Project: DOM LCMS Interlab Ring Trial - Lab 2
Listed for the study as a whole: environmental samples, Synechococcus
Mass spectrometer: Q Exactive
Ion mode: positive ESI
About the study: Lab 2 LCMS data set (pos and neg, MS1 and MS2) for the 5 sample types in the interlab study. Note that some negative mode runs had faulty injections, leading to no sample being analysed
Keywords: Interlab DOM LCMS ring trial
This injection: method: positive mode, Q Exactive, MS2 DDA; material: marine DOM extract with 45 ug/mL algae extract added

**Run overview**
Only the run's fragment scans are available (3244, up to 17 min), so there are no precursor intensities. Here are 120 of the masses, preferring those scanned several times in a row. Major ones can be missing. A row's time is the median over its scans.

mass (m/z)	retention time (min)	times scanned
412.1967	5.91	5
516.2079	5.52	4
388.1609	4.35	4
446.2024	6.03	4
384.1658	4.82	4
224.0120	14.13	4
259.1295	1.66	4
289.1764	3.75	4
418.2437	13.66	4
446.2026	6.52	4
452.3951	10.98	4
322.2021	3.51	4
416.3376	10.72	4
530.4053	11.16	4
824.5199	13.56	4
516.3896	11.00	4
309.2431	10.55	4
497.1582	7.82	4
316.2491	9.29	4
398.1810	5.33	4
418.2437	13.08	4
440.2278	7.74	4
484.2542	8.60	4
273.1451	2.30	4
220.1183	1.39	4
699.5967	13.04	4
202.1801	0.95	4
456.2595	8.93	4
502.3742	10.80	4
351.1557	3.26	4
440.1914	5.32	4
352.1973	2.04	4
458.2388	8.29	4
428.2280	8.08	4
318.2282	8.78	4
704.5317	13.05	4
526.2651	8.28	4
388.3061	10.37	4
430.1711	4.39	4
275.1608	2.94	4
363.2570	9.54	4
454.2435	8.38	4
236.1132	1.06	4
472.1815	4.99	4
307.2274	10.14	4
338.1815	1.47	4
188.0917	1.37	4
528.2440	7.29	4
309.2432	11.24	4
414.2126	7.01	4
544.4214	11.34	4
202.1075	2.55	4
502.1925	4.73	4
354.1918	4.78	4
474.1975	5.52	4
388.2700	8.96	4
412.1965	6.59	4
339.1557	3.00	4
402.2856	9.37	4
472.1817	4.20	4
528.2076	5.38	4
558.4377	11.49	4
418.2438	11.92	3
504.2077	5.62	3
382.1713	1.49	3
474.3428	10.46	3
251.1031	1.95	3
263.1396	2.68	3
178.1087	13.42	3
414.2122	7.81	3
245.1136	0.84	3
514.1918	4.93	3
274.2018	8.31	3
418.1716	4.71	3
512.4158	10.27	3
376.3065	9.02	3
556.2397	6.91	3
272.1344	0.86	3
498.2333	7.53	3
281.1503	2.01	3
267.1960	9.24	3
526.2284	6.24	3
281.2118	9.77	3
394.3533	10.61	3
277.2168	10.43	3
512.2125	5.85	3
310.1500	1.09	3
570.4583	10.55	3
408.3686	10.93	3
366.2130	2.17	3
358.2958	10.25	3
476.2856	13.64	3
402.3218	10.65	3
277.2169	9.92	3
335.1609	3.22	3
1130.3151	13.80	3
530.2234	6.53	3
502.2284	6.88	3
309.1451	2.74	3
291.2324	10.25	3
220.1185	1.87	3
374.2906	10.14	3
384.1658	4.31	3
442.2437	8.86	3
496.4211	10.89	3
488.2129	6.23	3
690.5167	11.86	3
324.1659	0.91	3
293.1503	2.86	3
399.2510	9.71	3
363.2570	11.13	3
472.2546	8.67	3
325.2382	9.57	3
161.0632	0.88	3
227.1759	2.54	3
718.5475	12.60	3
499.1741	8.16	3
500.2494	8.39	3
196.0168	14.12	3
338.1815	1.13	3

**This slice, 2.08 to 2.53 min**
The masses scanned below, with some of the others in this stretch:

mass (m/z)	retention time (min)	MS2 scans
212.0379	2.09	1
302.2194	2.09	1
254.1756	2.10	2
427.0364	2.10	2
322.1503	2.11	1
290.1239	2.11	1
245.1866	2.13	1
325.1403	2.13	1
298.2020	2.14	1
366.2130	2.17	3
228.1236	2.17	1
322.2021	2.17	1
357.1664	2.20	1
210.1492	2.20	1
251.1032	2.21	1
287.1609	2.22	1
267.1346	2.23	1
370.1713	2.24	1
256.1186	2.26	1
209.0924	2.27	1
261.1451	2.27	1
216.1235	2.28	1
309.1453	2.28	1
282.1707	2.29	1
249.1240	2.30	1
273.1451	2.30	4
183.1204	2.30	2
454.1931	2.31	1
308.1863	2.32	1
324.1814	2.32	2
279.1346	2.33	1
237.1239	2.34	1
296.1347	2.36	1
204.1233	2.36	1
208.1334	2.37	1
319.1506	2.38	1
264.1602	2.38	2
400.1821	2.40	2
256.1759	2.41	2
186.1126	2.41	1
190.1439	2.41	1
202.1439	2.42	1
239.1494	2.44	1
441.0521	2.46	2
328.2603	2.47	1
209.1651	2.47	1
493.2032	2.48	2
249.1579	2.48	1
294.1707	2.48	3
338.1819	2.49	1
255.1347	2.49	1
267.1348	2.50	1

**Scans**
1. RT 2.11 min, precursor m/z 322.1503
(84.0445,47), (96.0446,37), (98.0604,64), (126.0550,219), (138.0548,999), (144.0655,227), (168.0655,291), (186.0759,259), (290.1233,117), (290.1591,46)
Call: Ion C13H24NO8+, likely [M+H]+ of C13H23NO8; structure open.
Peak assignments:
  84.0445 C4H6NO+
  98.0604 C5H8NO+
  126.0550 C6H8NO2+ (loss of C7H16O6)
  138.0548 C7H8NO2+
  144.0655 C6H10NO3+ (loss of C7H14O5)
  168.0655 C8H10NO3+
  186.0759 C8H12NO4+ (loss of C5H12O4)
  290.1233 C12H20NO7+ (loss of CH4O)

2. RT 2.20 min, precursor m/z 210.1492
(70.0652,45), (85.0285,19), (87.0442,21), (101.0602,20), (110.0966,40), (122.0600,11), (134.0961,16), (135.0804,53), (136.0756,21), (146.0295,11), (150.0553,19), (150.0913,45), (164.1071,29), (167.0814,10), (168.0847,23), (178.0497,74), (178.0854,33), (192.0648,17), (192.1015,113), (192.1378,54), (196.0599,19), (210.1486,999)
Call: Ion C12H20NO2+, likely [M+H]+ of C12H19NO2; structure open.
Peak assignments:
  70.0652 C4H8N+ (loss of C8H12O2)
  85.0285 C4H5O2+ (loss of C8H15N)
  87.0442 C4H7O2+ (loss of C8H13N)
  101.0602 C5H9O2+ (loss of C7H11N)
  110.0966 C7H12N+ (loss of C5H8O2)
  122.0600 C7H8NO+ (loss of C5H12O)
  134.0961 C9H12N+ (loss of C3H8O2)
  135.0804 C9H11O+ (loss of C3H9NO)
  136.0756 C8H10NO+ (loss of C4H10O)
  150.0913 C9H12NO+ (loss of C3H8O)
  164.1071 C10H14NO+ (loss of C2H6O)
  192.1378 C12H18NO+ (loss of H2O)
  210.1486 precursor

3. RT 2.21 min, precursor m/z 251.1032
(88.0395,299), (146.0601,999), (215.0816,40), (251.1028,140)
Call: Ion formula C12H15N2O4+; adduct and structure open.
Peak assignments:
  88.0395 C3H6NO2+ (loss of C9H9NO2)
  146.0601 C9H8NO+ (loss of C3H7NO3)
  215.0816 C12H11N2O2+ (loss of 2 H2O)
  251.1028 precursor

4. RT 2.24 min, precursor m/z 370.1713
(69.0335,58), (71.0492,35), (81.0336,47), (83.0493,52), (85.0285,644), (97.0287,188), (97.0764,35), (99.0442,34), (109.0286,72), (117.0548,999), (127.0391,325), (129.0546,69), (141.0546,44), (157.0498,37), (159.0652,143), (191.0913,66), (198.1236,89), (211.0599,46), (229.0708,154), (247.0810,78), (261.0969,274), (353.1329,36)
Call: Tentative composition C14H28NO10+.
Peak assignments:
  69.0335 C4H5O+
  81.0336 C5H5O+
  83.0493 C5H7O+
  85.0285 C4H5O2+
  97.0287 C5H5O2+
  109.0286 C6H5O2+
  117.0548 C5H9O3+
  127.0391 C6H7O3+
  129.0546 C6H9O3+
  141.0546 C7H9O3+
  159.0652 C7H11O4+
  191.0913 C8H15O5+ (loss of C6H13NO5)
  261.0969 C11H17O7+

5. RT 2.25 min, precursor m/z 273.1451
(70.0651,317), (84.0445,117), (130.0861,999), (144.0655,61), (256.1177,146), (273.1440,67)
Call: Ion C12H21N2O5+, likely [M+H]+ of C12H20N2O5; structure open.
Peak assignments:
  70.0651 C4H8N+
  84.0445 C4H6NO+ (loss of C8H15NO4)
  130.0861 C6H12NO2+ (loss of C6H9NO3)
  144.0655 C6H10NO3+ (loss of C6H11NO2)
  256.1177 C12H18NO5+ (loss of NH3)
  273.1440 precursor
Ranked candidates for C12H20N2O5 [M+H]+:
  COC(=O)C(N)CCC(=O)N1CCCC1C(=O)OC (in silico): 17%
  none of these: 83%

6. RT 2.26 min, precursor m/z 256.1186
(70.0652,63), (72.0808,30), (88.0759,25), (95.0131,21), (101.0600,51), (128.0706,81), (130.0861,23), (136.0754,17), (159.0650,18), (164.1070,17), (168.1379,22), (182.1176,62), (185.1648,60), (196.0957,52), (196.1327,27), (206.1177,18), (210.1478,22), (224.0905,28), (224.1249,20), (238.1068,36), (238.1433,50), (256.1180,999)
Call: Appears at about the same time as scan 5, and the two masses fit one molecule, C12H20N2O5, as [M+H]+ there and [M+H-NH3]+ here. That would make the ion C12H18NO5+.
Peak assignments:
  70.0652 C4H8N+ (loss of C8H10O5)
  72.0808 C4H10N+ (loss of C8H8O5)
  88.0759 C4H10NO+ (loss of C8H8O4)
  95.0131 C5H3O2+ (loss of C7H15NO3)
  101.0600 C5H9O2+ (loss of C7H9NO3)
  128.0706 C6H10NO2+ (loss of C6H8O3)
  130.0861 C6H12NO2+ (loss of C6H6O3)
  136.0754 C8H10NO+ (loss of C4H8O4)
  159.0650 C7H11O4+ (loss of C5H7NO)
  164.1070 C10H14NO+ (loss of C2H4O4)
  168.1379 C10H18NO+ (loss of C2O4)
  182.1176 C10H16NO2+ (loss of C2H2O3)
  238.1068 C12H16NO4+ (loss of H2O)
  256.1180 precursor

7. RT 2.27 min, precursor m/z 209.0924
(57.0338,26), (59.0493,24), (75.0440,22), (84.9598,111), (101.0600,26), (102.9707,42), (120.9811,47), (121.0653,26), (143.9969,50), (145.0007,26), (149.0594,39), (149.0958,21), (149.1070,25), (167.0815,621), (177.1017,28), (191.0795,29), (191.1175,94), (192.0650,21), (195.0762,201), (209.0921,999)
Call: Ion C10H13N2O3+, likely [M+H]+ of C10H12N2O3; structure open.
Peak assignments:
  57.0338 C3H5O+ (loss of C7H8N2O2)
  101.0600 C5H9O2+ (loss of C5H4N2O)
  121.0653 C8H9O+ (loss of C2H4N2O2)
  149.0594 C9H9O2+ (loss of CH4N2O)
  167.0815 C8H11N2O2+ (loss of C2H2O)
  195.0762 C9H11N2O3+ (loss of CH2)
  209.0921 precursor

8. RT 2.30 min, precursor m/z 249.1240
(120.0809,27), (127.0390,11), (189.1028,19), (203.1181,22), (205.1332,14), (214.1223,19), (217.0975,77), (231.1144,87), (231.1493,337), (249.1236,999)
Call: Ion formula C13H17N2O3+; adduct and structure open.

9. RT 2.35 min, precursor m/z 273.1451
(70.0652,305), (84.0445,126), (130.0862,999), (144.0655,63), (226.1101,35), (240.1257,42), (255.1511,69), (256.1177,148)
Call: Ion C12H21N2O5+, likely [M+H]+ of C12H20N2O5; structure open. Class: Carboxylic acids and derivatives.
Peak assignments:
  70.0652 C4H8N+
  84.0445 C4H6NO+ (loss of C8H15NO4)
  130.0862 C6H12NO2+ (loss of C6H9NO3)
  144.0655 C6H10NO3+ (loss of C6H11NO2)
  256.1177 C12H18NO5+ (loss of NH3)
Ranked candidates for C12H20N2O5 [M+H]+:
  COC(=O)C(N)CCC(=O)N1CCCC1C(=O)OC (in silico): 17%
  none of these: 83%

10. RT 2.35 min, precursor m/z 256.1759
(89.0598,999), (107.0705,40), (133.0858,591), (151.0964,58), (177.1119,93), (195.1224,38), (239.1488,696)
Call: Best structure, with high confidence: pentaethylene glycol, OCCOCCOCCOCCOCCO (C10H22O6, [M+NH4]+).
Peak assignments:
  89.0598 C4H9O2+ (piece *CCOCCO)
  107.0705 C4H11O3+ (piece *OCCOCCO)
  133.0858 C6H13O3+ (piece *CCOCCOCCO)
  151.0964 C6H15O4+ (piece *OCCOCCOCCO)
  177.1119 C8H17O4+ (piece *CCOCCOCCOCCO)
  239.1488 C10H23O6+ (loss of NH3)
Ranked candidates for C10H22O6 [M+NH4]+:
  pentaethylene glycol, OCCOCCOCCOCCOCCO: 91%
  none of these: 9%

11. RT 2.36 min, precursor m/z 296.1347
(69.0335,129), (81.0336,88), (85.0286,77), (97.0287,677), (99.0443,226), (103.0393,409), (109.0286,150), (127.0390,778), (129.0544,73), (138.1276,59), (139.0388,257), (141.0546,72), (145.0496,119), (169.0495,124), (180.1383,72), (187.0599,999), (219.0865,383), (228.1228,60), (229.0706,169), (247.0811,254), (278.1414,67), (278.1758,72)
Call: Ion C11H22NO8+, likely [M+NH4]+ of C11H18O8; structure open.
Peak assignments:
  69.0335 C4H5O+
  81.0336 C5H5O+
  85.0286 C4H5O2+
  97.0287 C5H5O2+
  99.0443 C5H7O2+ (loss of C6H15NO6)
  103.0393 C4H7O3+ (loss of C7H15NO5)
  109.0286 C6H5O2+
  127.0390 C6H7O3+
  129.0544 C6H9O3+ (loss of C5H13NO5)
  139.0388 C7H7O3+
  141.0546 C7H9O3+
  145.0496 C6H9O4+ (loss of C5H13NO4)
  169.0495 C8H9O4+
  187.0599 C8H11O5+
  219.0865 C9H15O6+ (loss of C2H7NO2)
  229.0706 C10H13O6+
  247.0811 C10H15O7+

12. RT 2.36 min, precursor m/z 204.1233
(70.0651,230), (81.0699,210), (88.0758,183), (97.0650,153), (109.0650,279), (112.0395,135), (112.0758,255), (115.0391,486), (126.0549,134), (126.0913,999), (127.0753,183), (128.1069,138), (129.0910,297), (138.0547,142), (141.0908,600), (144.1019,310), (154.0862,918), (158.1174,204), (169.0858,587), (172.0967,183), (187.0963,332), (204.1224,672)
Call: Ion formula C9H18NO4+; adduct and structure open.
Peak assignments:
  81.0699 C6H9+ (loss of C3H9NO4)
  97.0650 C6H9O+ (loss of C3H9NO3)
  109.0650 C7H9O+
  115.0391 C5H7O3+ (loss of C4H11NO)
  127.0753 C7H11O2+ (loss of C2H7NO2)
  129.0910 C7H13O2+ (loss of C2H5NO2)
  141.0908 C8H13O2+ (loss of CH5NO2)
  154.0862 C8H12NO2+
  158.1174 C8H16NO2+ (loss of CH2O2)
  169.0858 C9H13O3+ (loss of H2O + NH3)
  172.0967 C8H14NO3+ (loss of CH4O)
  187.0963 C9H15O4+ (loss of NH3)
  204.1224 precursor

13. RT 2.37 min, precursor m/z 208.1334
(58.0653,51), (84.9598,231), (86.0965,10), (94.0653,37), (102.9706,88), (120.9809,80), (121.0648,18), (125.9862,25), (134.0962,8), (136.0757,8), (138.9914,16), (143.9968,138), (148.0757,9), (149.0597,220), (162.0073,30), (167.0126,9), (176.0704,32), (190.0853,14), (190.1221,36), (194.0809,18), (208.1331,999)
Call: Ion formula C12H18NO2+; adduct and structure open. Another ion of the same compound would help confirm this.

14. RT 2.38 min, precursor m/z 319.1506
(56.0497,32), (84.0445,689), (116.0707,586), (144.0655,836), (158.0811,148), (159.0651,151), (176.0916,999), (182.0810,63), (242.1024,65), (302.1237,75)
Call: Ion C13H23N2O7+, likely [M+H]+ of C13H22N2O7; structure open.
Peak assignments:
  84.0445 C4H6NO+
  116.0707 C5H10NO2+
  144.0655 C6H10NO3+ (loss of C7H13NO4)
  158.0811 C7H12NO3+ (loss of C6H11NO4)
  159.0651 C7H11O4+ (loss of C6H12N2O3)
  176.0916 C7H14NO4+ (loss of C6H9NO3)
  182.0810 C9H12NO3+ (loss of C4H11NO4)
  242.1024 C11H16NO5+ (loss of C2H7NO2)
  302.1237 C13H20NO7+ (loss of NH3)
Ranked candidates for C13H22N2O7 [M+H]+:
  COC(=O)CCC(NC(=O)CCC(N)C(=O)OC)C(=O)OC: 47%
  none of these: 53%

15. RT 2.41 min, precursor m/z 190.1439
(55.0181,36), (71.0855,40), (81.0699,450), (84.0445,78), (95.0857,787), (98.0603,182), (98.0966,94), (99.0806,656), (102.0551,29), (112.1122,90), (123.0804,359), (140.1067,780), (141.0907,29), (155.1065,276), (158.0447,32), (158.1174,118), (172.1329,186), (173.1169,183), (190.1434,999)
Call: Ion formula C9H20NO3+; adduct and structure open.
Peak assignments:
  55.0181 C3H3O+
  71.0855 C5H11+ (loss of C4H9NO3)
  81.0699 C6H9+
  84.0445 C4H6NO+
  95.0857 C7H11+
  98.0603 C5H8NO+
  98.0966 C6H12N+ (loss of C3H8O3)
  99.0806 C6H11O+ (loss of C3H9NO2)
  112.1122 C7H14N+ (loss of C2H6O3)
  140.1067 C8H14NO+
  155.1065 C9H15O2+ (loss of H2O + NH3)
  158.1174 C8H16NO2+ (loss of CH4O)
  172.1329 C9H18NO2+ (loss of H2O)
  173.1169 C9H17O3+ (loss of NH3)
  190.1434 precursor

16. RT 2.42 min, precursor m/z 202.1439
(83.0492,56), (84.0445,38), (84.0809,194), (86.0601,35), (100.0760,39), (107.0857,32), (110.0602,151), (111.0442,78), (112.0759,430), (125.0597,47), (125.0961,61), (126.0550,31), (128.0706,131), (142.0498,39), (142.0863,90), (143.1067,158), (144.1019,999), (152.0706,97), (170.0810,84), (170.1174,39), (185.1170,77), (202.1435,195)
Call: Ion C10H20NO3+, likely [M+H]+ of C10H19NO3; structure open.
Peak assignments:
  83.0492 C5H7O+ (loss of C5H13NO2)
  84.0809 C5H10N+ (loss of C5H10O3)
  110.0602 C6H8NO+
  111.0442 C6H7O2+
  112.0759 C6H10NO+ (loss of C4H10O2)
  125.0597 C7H9O2+
  125.0961 C8H13O+ (loss of C2H7NO2)
  128.0706 C6H10NO2+ (loss of C4H10O)
  142.0863 C7H12NO2+ (loss of C3H8O)
  143.1067 C8H15O2+ (loss of C2H5NO)
  144.1019 C7H14NO2+ (loss of C3H6O)
  185.1170 C10H17O3+ (loss of NH3)
  202.1435 precursor

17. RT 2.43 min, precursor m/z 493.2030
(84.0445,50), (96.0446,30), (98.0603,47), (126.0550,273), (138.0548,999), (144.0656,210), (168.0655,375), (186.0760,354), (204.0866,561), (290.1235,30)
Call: Ion C20H33N2O12+, likely [M+H]+ of C20H32N2O12; structure open. Class: Organooxygen compounds.
Peak assignments:
  84.0445 C4H6NO+
  98.0603 C5H8NO+
  126.0550 C6H8NO2+
  138.0548 C7H8NO2+
  144.0656 C6H10NO3+
  168.0655 C8H10NO3+
  186.0760 C8H12NO4+
  204.0866 C8H14NO5+

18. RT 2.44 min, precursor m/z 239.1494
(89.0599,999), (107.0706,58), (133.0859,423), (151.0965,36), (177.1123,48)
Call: Appears at about the same time as scan 10, and together they fit one molecule, C10H22O6, as [M+NH4]+ there and [M+H]+ here. The ion is then C10H23O6+.
Peak assignments:
  89.0599 C4H9O2+ (loss of C6H14O4)
  107.0706 C4H11O3+ (loss of C6H12O3)
  133.0859 C6H13O3+ (loss of C4H10O3)
  177.1123 C8H17O4+ (loss of C2H6O2)

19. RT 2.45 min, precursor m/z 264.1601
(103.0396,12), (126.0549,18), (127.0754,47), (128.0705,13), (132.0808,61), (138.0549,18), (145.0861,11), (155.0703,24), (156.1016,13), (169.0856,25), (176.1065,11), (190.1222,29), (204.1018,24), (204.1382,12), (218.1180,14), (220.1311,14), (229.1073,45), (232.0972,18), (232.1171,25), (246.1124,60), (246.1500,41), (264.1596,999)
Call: Ion C15H22NO3+, likely [M+H]+ of C15H21NO3; structure open.
Peak assignments:
  103.0396 C4H7O3+ (loss of C11H15N)
  126.0549 C6H8NO2+ (loss of C9H14O)
  127.0754 C7H11O2+ (loss of C8H11NO)
  128.0705 C6H10NO2+ (loss of C9H12O)
  132.0808 C9H10N+ (loss of C6H12O3)
  138.0549 C7H8NO2+ (loss of C8H14O)
  145.0861 C7H13O3+ (loss of C8H9N)
  155.0703 C8H11O3+ (loss of C7H11N)
  156.1016 C8H14NO2+ (loss of C7H8O)
  169.0856 C9H13O3+ (loss of C6H9N)
  176.1065 C11H14NO+ (loss of C4H8O2)
  190.1222 C12H16NO+ (loss of C3H6O2)
  204.1018 C12H14NO2+ (loss of C3H8O)
  204.1382 C13H18NO+ (loss of C2H4O2)
  218.1180 C13H16NO2+ (loss of C2H6O)
  246.1500 C15H20NO2+ (loss of H2O)
  264.1596 precursor
Ranked candidates for C15H21NO3 [M+H]+:
  Hydroxypethidine, CCOC(=O)C1(c2cccc(O)c2)CCN(C)CC1: 15%
  8-(4-methylanilino)-8-oxooctanoic acid, Cc1ccc(NC(=O)CCCCCCC(=O)O)cc1: 4%
  none of these: 81%

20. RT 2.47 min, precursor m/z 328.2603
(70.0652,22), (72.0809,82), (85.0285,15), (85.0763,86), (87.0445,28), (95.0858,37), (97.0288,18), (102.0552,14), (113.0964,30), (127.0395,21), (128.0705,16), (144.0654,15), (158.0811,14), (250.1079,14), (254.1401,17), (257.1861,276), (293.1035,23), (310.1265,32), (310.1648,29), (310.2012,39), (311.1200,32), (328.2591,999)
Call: Candidate ion formulas, none certain: C17H34N3O3+ 0.19. Small ions: 158.0811 C7H12NO3+, 144.0654 C6H10NO3+, 128.0705 C6H10NO2+, 127.0395 C6H7O3+, 113.0964 C7H13O+, 102.0552 C4H8NO2+, 97.0288 C5H5O2+, 95.0858 C7H11+, 87.0445 C4H7O2+, 85.0763 C4H9N2+, 85.0285 C4H5O2+, 72.0809 C4H10N+, 70.0652 C4H8N+.

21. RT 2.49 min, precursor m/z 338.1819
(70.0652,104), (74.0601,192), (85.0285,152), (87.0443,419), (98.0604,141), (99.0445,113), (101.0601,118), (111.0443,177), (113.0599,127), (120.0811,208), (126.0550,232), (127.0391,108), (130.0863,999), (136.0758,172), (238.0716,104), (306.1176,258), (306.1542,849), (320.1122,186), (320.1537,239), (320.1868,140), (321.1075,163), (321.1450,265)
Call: Candidate ion formulas, none certain: C14H28NO8+ 0.40. Small ions: 136.0758 C8H10NO+, 130.0863 C6H12NO2+, 127.0391 C6H7O3+, 126.0550 C6H8NO2+, 120.0811 C8H10N+, 113.0599 C6H9O2+, 111.0443 C6H7O2+, 101.0601 C5H9O2+, 99.0445 C5H7O2+, 98.0604 C5H8NO+, 87.0443 C4H7O2+, 85.0285 C4H5O2+, 74.0601 C3H8NO+, 70.0652 C4H8N+. Often a marker: 136.0758 (tyrosine immonium), 120.0811 (phenylalanine immonium); isomers are possible.

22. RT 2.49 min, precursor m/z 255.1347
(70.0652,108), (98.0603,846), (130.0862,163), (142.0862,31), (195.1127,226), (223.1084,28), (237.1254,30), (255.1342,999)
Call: Ion formula C12H19N2O4+; adduct and structure open. Class: Carboxylic acids and derivatives.
Peak assignments:
  70.0652 C4H8N+ (loss of C8H11NO4)
  98.0603 C5H8NO+ (loss of C7H11NO3)
  130.0862 C6H12NO2+ (loss of C6H7NO2)
  195.1127 C10H15N2O2+ (loss of C2H4O2)
  255.1342 precursor

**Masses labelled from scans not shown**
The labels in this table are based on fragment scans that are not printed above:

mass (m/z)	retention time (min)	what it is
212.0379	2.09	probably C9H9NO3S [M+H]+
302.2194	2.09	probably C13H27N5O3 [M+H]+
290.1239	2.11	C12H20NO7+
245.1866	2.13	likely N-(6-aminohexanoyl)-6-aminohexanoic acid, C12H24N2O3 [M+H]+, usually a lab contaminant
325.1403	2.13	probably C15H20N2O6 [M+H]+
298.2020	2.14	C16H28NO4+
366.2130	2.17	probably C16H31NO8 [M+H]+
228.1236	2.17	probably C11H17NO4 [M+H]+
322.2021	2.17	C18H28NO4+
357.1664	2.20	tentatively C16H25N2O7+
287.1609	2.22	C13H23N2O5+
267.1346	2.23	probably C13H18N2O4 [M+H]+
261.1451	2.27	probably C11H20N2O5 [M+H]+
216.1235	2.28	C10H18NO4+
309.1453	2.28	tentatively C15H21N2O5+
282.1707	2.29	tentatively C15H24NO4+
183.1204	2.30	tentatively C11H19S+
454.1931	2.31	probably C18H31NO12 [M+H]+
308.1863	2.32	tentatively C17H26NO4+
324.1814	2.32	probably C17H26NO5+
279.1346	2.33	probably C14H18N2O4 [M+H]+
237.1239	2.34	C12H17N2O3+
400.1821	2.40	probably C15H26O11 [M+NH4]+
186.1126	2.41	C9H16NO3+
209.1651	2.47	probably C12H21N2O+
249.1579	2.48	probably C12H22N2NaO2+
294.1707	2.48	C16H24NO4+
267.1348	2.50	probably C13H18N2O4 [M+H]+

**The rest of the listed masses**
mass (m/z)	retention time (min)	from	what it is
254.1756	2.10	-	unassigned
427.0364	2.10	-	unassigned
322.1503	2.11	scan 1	probably C13H23NO8 [M+H]+
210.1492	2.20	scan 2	probably C12H19NO2 [M+H]+
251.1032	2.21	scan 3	C12H15N2O4+
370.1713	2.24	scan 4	tentatively C14H28NO10+
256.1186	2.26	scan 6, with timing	probably [M+H-NH3]+ of the molecule that gives 273.1451 (C12H20N2O5)
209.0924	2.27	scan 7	probably C10H12N2O3 [M+H]+
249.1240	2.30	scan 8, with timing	probably [M+H-H2O]+ of the molecule that gives 267.1346 (C13H18N2O4)
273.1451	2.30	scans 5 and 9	probably C12H20N2O5 [M+H]+
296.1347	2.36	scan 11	probably C11H18O8 [M+NH4]+
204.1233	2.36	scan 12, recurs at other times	C9H18NO4+ (perhaps background, or a peak's tail)
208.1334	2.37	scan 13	probably C12H18NO2+
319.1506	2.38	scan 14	probably C13H22N2O7 [M+H]+
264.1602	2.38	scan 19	probably C15H21NO3 [M+H]+
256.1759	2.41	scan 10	pentaethylene glycol, C10H22O6 [M+NH4]+, usually a lab contaminant
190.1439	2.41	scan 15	C9H20NO3+
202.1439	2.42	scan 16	probably C10H19NO3 [M+H]+
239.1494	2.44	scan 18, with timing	probably [M+H]+ of the molecule that gives 256.1759 (pentaethylene glycol), usually a lab contaminant
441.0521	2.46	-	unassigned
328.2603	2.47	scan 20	unassigned
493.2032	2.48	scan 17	probably C20H32N2O12 [M+H]+
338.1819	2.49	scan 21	unassigned
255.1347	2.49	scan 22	C12H19N2O4+

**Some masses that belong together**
- At 2.23 min, 2 masses probably come from one molecule, C13H18N2O4: 267.1346 [M+H]+ and 249.1240 [M+H-H2O]+.
- At 2.30 min, 2 masses probably come from one molecule, C12H20N2O5: 273.1451 [M+H]+ and 256.1186 [M+H-NH3]+.
- At 2.41 min, 2 masses probably come from one molecule, pentaethylene glycol (C10H22O6), usually a lab contaminant: 256.1759 [M+NH4]+ and 239.1494 [M+H]+.